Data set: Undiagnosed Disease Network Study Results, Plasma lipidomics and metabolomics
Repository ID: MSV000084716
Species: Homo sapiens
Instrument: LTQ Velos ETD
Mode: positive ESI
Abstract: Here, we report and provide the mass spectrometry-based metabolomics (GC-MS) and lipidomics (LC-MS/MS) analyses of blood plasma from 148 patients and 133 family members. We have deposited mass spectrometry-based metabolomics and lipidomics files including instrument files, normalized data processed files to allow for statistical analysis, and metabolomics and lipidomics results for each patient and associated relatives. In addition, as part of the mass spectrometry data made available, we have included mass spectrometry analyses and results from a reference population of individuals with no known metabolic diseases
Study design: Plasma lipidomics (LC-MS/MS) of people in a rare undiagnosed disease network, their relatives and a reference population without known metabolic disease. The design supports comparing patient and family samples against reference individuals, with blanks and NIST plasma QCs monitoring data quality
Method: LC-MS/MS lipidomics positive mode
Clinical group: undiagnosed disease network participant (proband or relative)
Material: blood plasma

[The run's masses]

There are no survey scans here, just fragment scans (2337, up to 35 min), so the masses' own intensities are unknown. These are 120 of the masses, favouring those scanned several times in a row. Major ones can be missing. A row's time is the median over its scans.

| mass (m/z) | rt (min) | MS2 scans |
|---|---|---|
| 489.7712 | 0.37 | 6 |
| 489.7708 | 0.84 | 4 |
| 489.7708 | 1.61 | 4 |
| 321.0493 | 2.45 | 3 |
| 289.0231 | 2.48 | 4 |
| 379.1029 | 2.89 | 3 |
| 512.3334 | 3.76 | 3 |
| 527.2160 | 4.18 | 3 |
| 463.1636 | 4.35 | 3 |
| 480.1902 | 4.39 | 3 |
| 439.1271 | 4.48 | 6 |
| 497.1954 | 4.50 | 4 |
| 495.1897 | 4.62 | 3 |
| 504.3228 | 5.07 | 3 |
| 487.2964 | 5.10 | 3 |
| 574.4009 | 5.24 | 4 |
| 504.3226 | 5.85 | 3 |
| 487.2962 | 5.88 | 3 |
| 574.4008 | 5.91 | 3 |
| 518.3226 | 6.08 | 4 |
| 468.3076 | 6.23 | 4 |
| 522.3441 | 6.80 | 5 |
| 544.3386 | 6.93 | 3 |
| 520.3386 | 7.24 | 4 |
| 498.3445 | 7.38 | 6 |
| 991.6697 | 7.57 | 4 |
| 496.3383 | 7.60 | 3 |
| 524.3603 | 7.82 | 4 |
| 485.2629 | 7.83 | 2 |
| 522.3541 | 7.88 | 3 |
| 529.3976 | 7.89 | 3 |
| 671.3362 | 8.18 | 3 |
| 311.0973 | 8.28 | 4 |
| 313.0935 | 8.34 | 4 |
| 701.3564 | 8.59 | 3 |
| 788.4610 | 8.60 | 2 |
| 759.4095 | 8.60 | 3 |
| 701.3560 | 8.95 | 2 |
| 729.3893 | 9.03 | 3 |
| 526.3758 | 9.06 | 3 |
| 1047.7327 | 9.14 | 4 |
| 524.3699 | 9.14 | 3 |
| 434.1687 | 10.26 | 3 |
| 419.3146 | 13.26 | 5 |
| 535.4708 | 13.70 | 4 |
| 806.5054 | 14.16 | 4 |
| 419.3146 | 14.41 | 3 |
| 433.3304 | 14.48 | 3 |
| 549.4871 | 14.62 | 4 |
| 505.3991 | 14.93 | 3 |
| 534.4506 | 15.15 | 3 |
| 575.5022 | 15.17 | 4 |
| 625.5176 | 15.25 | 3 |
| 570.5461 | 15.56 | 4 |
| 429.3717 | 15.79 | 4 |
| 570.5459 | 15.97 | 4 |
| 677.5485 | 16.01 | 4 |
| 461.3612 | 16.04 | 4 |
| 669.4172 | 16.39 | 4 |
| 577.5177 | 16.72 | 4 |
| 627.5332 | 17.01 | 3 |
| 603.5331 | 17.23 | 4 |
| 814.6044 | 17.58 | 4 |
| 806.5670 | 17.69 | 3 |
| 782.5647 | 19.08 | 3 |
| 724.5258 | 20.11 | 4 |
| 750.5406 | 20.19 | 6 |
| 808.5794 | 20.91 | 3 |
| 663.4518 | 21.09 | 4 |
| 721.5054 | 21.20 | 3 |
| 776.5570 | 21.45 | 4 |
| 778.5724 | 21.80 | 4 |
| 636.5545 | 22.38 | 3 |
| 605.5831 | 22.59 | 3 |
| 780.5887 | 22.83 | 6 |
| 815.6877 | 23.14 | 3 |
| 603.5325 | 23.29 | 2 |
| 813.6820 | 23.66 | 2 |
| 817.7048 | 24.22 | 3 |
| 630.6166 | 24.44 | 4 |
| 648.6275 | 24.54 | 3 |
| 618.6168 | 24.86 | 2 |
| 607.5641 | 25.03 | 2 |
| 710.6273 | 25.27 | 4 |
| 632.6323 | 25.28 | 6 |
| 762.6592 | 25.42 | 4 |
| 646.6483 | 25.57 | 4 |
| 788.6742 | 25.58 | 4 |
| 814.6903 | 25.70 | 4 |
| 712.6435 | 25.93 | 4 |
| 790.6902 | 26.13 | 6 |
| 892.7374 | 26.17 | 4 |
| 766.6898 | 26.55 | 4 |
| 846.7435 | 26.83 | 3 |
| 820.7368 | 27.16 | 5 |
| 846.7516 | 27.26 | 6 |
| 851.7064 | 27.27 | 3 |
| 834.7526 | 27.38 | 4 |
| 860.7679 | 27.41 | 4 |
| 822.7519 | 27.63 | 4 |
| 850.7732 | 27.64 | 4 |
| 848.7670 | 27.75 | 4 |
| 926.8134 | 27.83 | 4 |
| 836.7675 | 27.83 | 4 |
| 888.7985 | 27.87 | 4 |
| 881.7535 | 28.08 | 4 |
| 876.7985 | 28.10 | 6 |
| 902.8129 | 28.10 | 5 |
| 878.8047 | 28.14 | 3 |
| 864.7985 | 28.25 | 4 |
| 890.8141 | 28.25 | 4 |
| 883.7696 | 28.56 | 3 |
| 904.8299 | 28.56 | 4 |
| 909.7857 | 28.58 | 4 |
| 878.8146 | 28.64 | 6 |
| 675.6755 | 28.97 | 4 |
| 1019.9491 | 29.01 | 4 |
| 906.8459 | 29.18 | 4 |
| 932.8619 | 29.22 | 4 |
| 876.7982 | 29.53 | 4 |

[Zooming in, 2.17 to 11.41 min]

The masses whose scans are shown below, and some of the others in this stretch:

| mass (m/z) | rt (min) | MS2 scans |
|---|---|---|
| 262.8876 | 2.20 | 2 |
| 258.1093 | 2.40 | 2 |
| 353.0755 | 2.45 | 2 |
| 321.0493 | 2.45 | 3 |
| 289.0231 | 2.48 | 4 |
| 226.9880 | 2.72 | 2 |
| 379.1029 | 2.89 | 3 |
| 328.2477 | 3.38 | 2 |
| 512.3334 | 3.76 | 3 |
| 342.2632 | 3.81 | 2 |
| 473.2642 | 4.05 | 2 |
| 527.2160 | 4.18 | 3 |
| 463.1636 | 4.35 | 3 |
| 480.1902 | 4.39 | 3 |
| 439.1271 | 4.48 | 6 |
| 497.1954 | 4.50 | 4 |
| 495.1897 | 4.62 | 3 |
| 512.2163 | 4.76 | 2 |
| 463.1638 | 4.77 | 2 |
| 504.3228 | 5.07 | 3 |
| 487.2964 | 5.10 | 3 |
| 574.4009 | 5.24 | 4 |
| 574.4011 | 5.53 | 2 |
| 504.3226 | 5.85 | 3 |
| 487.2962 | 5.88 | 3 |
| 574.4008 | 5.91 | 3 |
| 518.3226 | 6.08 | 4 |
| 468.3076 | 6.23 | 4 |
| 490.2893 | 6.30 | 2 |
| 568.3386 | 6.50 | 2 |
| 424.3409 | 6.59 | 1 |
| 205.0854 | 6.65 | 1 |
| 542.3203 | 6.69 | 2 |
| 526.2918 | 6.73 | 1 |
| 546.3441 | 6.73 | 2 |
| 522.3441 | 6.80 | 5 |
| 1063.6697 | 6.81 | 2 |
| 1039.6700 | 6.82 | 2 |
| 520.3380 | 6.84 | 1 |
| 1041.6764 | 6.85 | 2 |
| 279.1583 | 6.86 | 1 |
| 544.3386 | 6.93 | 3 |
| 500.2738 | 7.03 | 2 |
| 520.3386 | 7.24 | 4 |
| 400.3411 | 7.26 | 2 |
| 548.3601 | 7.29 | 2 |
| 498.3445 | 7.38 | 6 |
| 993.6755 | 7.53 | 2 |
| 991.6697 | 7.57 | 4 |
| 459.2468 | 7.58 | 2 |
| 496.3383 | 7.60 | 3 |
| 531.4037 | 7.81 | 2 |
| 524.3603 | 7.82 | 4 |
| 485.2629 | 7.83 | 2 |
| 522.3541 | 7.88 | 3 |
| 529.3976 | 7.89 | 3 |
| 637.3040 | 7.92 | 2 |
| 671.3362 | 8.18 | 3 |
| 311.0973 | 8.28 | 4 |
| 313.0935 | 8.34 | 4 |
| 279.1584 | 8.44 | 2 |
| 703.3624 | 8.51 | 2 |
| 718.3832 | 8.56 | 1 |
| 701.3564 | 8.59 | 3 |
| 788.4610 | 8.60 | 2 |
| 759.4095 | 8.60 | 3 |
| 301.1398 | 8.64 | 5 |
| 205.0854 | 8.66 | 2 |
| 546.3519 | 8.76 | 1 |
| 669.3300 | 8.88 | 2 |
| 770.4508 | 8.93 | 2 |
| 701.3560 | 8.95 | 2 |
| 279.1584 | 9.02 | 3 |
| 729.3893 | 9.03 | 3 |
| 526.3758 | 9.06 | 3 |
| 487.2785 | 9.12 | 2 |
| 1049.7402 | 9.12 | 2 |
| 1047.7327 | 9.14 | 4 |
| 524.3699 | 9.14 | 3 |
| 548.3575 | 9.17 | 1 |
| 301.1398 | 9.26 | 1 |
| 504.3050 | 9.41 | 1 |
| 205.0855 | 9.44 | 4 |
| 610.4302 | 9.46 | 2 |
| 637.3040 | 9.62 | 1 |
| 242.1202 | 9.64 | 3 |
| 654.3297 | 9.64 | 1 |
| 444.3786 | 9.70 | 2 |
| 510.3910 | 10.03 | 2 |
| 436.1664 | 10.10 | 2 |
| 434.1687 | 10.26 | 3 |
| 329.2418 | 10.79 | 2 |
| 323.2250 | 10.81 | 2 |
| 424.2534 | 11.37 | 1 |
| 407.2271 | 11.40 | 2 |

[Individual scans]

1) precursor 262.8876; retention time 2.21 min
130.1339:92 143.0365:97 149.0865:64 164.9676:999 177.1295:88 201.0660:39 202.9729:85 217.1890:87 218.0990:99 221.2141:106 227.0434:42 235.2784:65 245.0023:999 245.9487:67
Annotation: Reads as inorganic or metal-containing ion. This scan alone may not settle the call.

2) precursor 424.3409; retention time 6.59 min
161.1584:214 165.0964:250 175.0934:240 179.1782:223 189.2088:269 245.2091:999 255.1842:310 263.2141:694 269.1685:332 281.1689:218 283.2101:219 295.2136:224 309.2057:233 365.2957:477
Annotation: No annotation.

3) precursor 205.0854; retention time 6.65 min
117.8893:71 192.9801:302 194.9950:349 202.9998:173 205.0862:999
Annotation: Best ion formula, uncertain: C12H13O3+.

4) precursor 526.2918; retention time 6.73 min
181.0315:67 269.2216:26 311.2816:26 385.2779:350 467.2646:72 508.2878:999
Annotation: Best ion formula, uncertain: C30H36N7O2+. This scan alone may not settle the call.

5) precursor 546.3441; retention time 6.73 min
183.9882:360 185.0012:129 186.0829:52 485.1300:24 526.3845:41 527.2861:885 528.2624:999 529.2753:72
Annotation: Best ion formula, uncertain: C28H51NO7P+. What was isolated is the M+2 isotope of that ion.

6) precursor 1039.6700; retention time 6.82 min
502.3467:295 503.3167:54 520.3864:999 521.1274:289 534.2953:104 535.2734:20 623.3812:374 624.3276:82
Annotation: Best ion formula, uncertain: C52H101N2O14P2+. This scan alone may not settle the call. Much of the strong signal is not assigned to this ion.

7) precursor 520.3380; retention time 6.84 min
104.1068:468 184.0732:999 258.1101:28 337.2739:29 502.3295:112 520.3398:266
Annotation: lysophosphatidylcholine; LPC 18:2; C26H50NO7P; [M+H]+.

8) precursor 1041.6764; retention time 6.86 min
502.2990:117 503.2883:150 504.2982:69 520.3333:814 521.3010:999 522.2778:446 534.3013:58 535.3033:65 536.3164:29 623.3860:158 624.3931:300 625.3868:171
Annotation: Best ion formula, uncertain: C52H101N2O14P2+. What was isolated is the M+2 isotope of that ion.

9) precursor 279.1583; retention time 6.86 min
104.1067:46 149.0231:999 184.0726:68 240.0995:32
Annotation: Ion C16H23O4+, likely [M+H]+ of C16H22O4; structure open.
Candidates for C16H22O4 [M+H]+, with the chance of each:
  Dibutyl phthalate, CCCCOC(=O)c1ccccc1C(=O)OCCCC: 0.23
  Diisobutyl phthalate, CC(C)COC(=O)c1ccccc1C(=O)OCC(C)C: 0.10
  MEHP, CCCCC(CC)COC(=O)c1ccccc1C(=O)O: 0.06
  Octyl hydrogen phthalate, CCCCCCCCOC(=O)c1ccccc1C(=O)O: 0.06
  none of these: 0.55

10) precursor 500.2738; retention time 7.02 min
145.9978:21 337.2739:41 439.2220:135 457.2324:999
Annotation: A weak lead: LPE 18:2, C23H44NO7P, [M+Na]+.

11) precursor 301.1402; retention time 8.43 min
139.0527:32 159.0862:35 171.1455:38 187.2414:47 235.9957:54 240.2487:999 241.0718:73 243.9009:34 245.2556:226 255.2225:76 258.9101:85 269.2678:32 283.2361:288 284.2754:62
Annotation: Best ion formula, uncertain: C16H22NaO4+. This scan alone may not settle the call.

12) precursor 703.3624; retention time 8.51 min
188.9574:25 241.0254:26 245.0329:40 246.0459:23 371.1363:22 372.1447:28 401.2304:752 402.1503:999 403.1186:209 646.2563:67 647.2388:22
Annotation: Best ion formula, uncertain: C35H59O10P2+. What was isolated is the M+2 isotope of that ion.

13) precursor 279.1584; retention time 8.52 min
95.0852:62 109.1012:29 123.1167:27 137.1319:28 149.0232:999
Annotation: Tentatively Dibutyl phthalate, CCCCOC(=O)c1ccccc1C(=O)OCCCC or a related isomer (C16H22O4, [M+H]+).

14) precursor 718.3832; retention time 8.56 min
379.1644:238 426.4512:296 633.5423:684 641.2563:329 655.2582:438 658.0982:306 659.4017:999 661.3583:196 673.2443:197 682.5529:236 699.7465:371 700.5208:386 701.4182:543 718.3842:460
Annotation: Best ion formula, uncertain: C35H62NO10P2+. This ion alone may not settle the call. Much of the strong signal is not assigned to this ion.

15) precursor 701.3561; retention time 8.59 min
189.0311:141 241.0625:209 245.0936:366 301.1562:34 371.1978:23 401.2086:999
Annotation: Best ion formula, uncertain: C35H59O10P2+.

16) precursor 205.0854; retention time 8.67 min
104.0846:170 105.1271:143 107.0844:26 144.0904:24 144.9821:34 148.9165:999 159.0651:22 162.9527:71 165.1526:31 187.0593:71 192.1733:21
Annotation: Best ion formula, uncertain: C12H13O3+. This scan alone may not settle the call. Much of the strong signal is not assigned to this ion.

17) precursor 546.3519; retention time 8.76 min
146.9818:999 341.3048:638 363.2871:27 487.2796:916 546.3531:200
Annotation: Mass differences fit C3H9N to 487.2796. Probably LPC 18:0, C26H54NO7P, as [M+Na]+.

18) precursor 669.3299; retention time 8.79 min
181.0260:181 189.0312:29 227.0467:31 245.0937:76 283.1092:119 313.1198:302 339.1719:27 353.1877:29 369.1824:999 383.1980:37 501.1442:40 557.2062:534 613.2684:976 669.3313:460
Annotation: Mass differences fit C4H8 to 613.2684. Ranked ion formulas (unconfirmed): C34H55O9P2+, score 0.18.

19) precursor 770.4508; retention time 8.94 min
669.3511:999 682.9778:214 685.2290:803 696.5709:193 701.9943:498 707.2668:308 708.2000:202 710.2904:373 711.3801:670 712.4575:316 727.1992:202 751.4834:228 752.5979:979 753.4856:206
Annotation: Mass differences fit C3H9N to 711.3801.

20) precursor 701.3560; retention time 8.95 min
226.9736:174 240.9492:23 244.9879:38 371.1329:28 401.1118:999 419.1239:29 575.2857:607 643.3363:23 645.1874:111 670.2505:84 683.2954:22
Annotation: Best ion formula, uncertain: C35H59O10P2+. This scan alone may not settle the call.

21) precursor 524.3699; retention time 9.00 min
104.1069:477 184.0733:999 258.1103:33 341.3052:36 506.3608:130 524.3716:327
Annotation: lysophosphatidylcholine; LPC 18:0; C26H54NO7P; [M+H]+. The spectrum gives chain length, not branching or attachment site.

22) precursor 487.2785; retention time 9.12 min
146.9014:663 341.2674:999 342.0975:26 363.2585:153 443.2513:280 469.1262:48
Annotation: Ion C23H45NaO7P+, likely [M+Na]+ of C23H45O7P; structure open. Likely class: Glycerophospholipids. This scan alone may not settle the call.
Candidates for C23H45O7P [M+Na]+, with the chance of each:
  CCCCCCCCCCCCCCCCCC(=O)OCC(O)COP1(=O)OCCO1 (in silico): 0.15
  none of these: 0.85

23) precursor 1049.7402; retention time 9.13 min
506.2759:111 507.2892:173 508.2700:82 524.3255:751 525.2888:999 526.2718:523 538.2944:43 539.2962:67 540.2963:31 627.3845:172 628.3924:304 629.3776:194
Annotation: Best ion formula, uncertain: C52H109N2O14P2+. What was isolated is the M+2 isotope of that ion.

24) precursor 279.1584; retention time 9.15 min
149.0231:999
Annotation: Tentatively Dibutyl phthalate, CCCCOC(=O)c1ccccc1C(=O)OCCCC or a related isomer (C16H22O4, [M+H]+). Likely class: Benzene and substituted derivatives.

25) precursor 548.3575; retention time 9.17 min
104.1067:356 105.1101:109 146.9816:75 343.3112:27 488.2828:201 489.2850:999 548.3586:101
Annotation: Mass differences fit C3H9N to 489.2850. Best ion formula, uncertain: C26H54NNaO7P+. What was isolated is the M+2 isotope of that ion.

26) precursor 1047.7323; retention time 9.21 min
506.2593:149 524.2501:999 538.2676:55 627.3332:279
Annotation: This mass peaks at the same time as that of scan 21, and together they fit one molecule, C26H54NO7P, as [M+H]+ there and [2M+H]+ here. That would make the ion C52H109N2O14P2+.

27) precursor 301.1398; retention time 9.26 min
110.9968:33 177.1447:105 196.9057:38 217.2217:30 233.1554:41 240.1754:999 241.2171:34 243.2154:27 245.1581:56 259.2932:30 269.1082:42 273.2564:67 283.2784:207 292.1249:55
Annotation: The ion is C16H22NaO4+. This ion alone may not settle the call.

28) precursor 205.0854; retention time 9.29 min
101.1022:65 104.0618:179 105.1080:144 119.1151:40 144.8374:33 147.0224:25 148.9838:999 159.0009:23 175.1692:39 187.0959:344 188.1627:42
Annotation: Best ion formula, uncertain: C12H13O3+. This scan alone may not settle the call. Much of the strong signal is not assigned to this ion.

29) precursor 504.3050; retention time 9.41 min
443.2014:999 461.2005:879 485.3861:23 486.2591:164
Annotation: The ion is C23H48NNaO7P+. This scan alone may not settle the call. Much of the strong signal is not assigned to this ion.

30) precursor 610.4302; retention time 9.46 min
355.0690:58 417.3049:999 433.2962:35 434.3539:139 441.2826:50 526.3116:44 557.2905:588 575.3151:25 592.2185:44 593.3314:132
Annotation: Best ion formula, uncertain: C34H60NO8+. This scan alone may not settle the call.

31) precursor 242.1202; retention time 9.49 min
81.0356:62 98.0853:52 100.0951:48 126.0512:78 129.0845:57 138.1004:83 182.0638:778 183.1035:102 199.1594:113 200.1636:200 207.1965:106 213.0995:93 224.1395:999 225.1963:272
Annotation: Best ion formula, uncertain: C12H20NO2S+. This scan alone may not settle the call. Much of the strong signal is not assigned to this ion.

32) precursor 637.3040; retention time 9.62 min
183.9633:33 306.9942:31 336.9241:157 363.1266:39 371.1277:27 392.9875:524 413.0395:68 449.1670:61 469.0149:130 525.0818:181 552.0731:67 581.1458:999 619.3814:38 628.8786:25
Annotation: Best ion formula, uncertain: C33H51O8P2+. This scan alone may not settle the call.

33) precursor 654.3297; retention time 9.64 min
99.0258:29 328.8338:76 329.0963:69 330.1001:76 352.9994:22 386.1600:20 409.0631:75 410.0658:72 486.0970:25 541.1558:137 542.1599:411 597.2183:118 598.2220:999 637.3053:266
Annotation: Mass differences fit NH3 to 637.3053. Best ion formula, uncertain: C33H54NO8P2+. This spectrum alone may not be enough to confirm it. Much of the strong signal is not assigned to this ion.

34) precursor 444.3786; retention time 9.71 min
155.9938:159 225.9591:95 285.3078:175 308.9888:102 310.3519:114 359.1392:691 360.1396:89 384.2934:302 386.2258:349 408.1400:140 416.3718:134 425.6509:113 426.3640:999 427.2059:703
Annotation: Reads as siloxane background ion. This scan alone may not settle the call.

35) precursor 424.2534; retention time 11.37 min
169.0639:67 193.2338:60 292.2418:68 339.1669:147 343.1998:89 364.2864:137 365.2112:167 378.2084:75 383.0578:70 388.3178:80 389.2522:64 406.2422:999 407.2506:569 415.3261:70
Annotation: Best ion formula, uncertain: C20H42NO4S2+. This ion alone may not settle the call.

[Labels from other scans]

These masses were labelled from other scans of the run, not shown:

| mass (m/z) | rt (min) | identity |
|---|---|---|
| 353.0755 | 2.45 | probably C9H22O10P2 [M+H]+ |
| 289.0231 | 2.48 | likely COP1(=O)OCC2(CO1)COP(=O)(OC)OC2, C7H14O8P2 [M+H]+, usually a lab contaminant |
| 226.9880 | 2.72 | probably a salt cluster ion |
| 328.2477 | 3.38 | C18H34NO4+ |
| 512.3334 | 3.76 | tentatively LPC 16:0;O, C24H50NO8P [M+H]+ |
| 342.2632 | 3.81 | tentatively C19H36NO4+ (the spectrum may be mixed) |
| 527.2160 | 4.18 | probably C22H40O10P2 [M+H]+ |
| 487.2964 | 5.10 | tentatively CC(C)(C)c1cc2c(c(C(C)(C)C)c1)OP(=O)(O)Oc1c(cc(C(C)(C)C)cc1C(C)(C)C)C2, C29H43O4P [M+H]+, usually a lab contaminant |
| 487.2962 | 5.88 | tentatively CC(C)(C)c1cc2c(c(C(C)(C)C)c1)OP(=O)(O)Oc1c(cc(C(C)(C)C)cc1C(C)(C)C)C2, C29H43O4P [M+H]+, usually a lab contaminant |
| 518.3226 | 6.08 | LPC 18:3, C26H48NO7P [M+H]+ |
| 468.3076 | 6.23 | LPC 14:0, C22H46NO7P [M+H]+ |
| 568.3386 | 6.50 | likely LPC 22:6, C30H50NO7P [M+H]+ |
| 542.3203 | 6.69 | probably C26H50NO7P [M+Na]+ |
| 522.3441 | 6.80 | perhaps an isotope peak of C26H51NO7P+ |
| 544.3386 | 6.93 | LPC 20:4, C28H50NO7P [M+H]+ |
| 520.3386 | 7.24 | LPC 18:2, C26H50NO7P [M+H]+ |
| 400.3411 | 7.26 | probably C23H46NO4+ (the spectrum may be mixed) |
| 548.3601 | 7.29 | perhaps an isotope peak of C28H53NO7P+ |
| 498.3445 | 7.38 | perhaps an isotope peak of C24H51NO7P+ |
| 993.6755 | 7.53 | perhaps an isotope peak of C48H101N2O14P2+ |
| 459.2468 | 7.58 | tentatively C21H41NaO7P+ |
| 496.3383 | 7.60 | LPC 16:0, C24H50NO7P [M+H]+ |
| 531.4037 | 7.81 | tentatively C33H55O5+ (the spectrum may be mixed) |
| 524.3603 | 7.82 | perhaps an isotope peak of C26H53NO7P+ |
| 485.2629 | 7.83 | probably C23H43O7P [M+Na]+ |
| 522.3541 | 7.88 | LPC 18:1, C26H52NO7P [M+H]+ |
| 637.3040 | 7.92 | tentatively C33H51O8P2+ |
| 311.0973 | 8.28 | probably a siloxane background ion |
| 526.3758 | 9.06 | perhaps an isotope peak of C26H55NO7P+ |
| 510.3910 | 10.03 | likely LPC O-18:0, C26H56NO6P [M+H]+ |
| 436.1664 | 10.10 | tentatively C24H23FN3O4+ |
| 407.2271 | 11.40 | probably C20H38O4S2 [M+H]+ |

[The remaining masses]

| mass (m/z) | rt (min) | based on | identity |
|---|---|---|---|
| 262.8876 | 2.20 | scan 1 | probably an inorganic or metal-containing ion |
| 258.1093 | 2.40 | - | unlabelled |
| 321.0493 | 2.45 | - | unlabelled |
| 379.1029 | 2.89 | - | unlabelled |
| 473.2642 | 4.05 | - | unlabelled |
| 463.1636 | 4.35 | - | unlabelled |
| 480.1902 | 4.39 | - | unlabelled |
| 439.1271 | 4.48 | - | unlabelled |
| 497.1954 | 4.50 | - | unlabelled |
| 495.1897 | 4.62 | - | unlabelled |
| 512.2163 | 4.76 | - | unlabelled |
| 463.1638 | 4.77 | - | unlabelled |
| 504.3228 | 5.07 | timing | probably [M+NH4]+ of the molecule that gives 487.2964 (C29H43O4P), usually a lab contaminant |
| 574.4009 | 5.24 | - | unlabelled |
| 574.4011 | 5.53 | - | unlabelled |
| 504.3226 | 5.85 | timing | probably [M+NH4]+ of the molecule that gives 487.2962 (C29H43O4P), usually a lab contaminant |
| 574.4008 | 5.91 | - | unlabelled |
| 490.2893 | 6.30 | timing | probably [M+Na]+ of the molecule that gives 468.3076 (LPC 14:0) |
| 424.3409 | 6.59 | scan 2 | unlabelled |
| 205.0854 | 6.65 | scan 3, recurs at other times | tentatively C12H13O3+ (perhaps background, or a peak's tail) |
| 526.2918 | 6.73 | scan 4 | tentatively C30H36N7O2+ |
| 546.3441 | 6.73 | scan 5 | perhaps an isotope peak of C28H51NO7P+ |
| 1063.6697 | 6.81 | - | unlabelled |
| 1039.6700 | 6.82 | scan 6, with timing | probably [2M+H]+ of the molecule that gives 520.3380 (LPC 18:2) |
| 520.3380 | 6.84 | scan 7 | LPC 18:2, C26H50NO7P [M+H]+ |
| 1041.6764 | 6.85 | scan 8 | perhaps an isotope peak of C52H101N2O14P2+ |
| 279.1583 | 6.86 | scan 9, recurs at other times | probably C16H22O4 [M+H]+ (perhaps background, or a peak's tail) |
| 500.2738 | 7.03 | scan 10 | tentatively LPE 18:2, C23H44NO7P [M+Na]+ |
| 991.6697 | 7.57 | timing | probably [2M+H]+ of the molecule that gives 496.3383 (LPC 16:0) |
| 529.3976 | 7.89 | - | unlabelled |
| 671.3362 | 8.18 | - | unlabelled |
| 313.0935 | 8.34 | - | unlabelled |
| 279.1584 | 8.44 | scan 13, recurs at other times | tentatively Dibutyl phthalate or an isomer, C16H22O4 [M+H]+, usually a lab contaminant (perhaps background, or a peak's tail) |
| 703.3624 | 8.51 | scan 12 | perhaps an isotope peak of C35H59O10P2+ |
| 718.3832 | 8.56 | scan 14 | tentatively C35H62NO10P2+ (the spectrum may be mixed) |
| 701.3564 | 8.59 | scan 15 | tentatively C35H59O10P2+ |
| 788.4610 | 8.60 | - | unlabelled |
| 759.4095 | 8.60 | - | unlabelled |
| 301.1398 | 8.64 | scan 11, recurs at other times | tentatively C16H22NaO4+ (perhaps background, or a peak's tail) |
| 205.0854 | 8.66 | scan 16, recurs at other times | tentatively C12H13O3+ (the spectrum may be mixed) (perhaps background, or a peak's tail) |
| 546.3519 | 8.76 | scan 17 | likely LPC 18:0, C26H54NO7P [M+Na]+ |
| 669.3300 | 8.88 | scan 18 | unlabelled |
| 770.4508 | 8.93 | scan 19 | unlabelled |
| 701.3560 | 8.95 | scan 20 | tentatively C35H59O10P2+ |
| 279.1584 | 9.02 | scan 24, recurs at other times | tentatively Dibutyl phthalate or an isomer, C16H22O4 [M+H]+, usually a lab contaminant (perhaps background, or a peak's tail) |
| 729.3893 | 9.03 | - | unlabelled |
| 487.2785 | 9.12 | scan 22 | probably C23H45O7P [M+Na]+ |
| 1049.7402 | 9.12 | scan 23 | perhaps an isotope peak of C52H109N2O14P2+ |
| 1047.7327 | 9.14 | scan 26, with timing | probably [2M+H]+ of the molecule that gives 524.3699 (LPC 18:0) |
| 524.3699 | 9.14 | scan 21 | LPC 18:0, C26H54NO7P [M+H]+ |
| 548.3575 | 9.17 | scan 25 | perhaps an isotope peak of C26H54NNaO7P+ |
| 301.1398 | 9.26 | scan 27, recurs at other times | probably C16H22NaO4+ (perhaps background, or a peak's tail) |
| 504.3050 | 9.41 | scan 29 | probably C23H48NNaO7P+ (the spectrum may be mixed) |
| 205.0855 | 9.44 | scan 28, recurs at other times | tentatively C12H13O3+ (the spectrum may be mixed) (perhaps background, or a peak's tail) |
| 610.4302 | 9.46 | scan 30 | tentatively C34H60NO8+ |
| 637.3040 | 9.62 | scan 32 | tentatively C33H51O8P2+ |
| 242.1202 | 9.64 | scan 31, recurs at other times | tentatively C12H20NO2S+ (the spectrum may be mixed) (perhaps background, or a peak's tail) |
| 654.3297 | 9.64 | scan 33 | tentatively C33H54NO8P2+ (the spectrum may be mixed) |
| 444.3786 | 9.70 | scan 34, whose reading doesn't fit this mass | unlabelled |
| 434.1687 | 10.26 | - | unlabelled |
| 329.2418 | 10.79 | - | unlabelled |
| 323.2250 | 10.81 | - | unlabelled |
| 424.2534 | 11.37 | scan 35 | tentatively C20H42NO4S2+ |

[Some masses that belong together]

- At 5.10 min, 2 masses probably come from one molecule, tentatively CC(C)(C)c1cc2c(c(C(C)(C)C)c1)OP(=O)(O)Oc1c(cc(C(C)(C)C)cc1C(C)(C)C)C2 (C29H43O4P), usually a lab contaminant: 487.2964 [M+H]+ and 504.3228 [M+NH4]+.
- At 5.88 min, 2 masses probably come from one molecule, tentatively CC(C)(C)c1cc2c(c(C(C)(C)C)c1)OP(=O)(O)Oc1c(cc(C(C)(C)C)cc1C(C)(C)C)C2 (C29H43O4P), usually a lab contaminant: 487.2962 [M+H]+ and 504.3226 [M+NH4]+.
- At 6.23 min, 2 masses probably come from one molecule, LPC 14:0 (C22H46NO7P): 468.3076 [M+H]+ and 490.2893 [M+Na]+.
- At 6.84 min, 2 masses probably come from one molecule, LPC 18:2 (C26H50NO7P): 520.3380 [M+H]+ and 1039.6700 [2M+H]+.
- At 7.60 min, 2 masses probably come from one molecule, LPC 16:0 (C24H50NO7P): 496.3383 [M+H]+ and 991.6697 [2M+H]+.
- At 9.14 min, 2 masses probably come from one molecule, LPC 18:0 (C26H54NO7P): 524.3699 [M+H]+ and 1047.7327 [2M+H]+.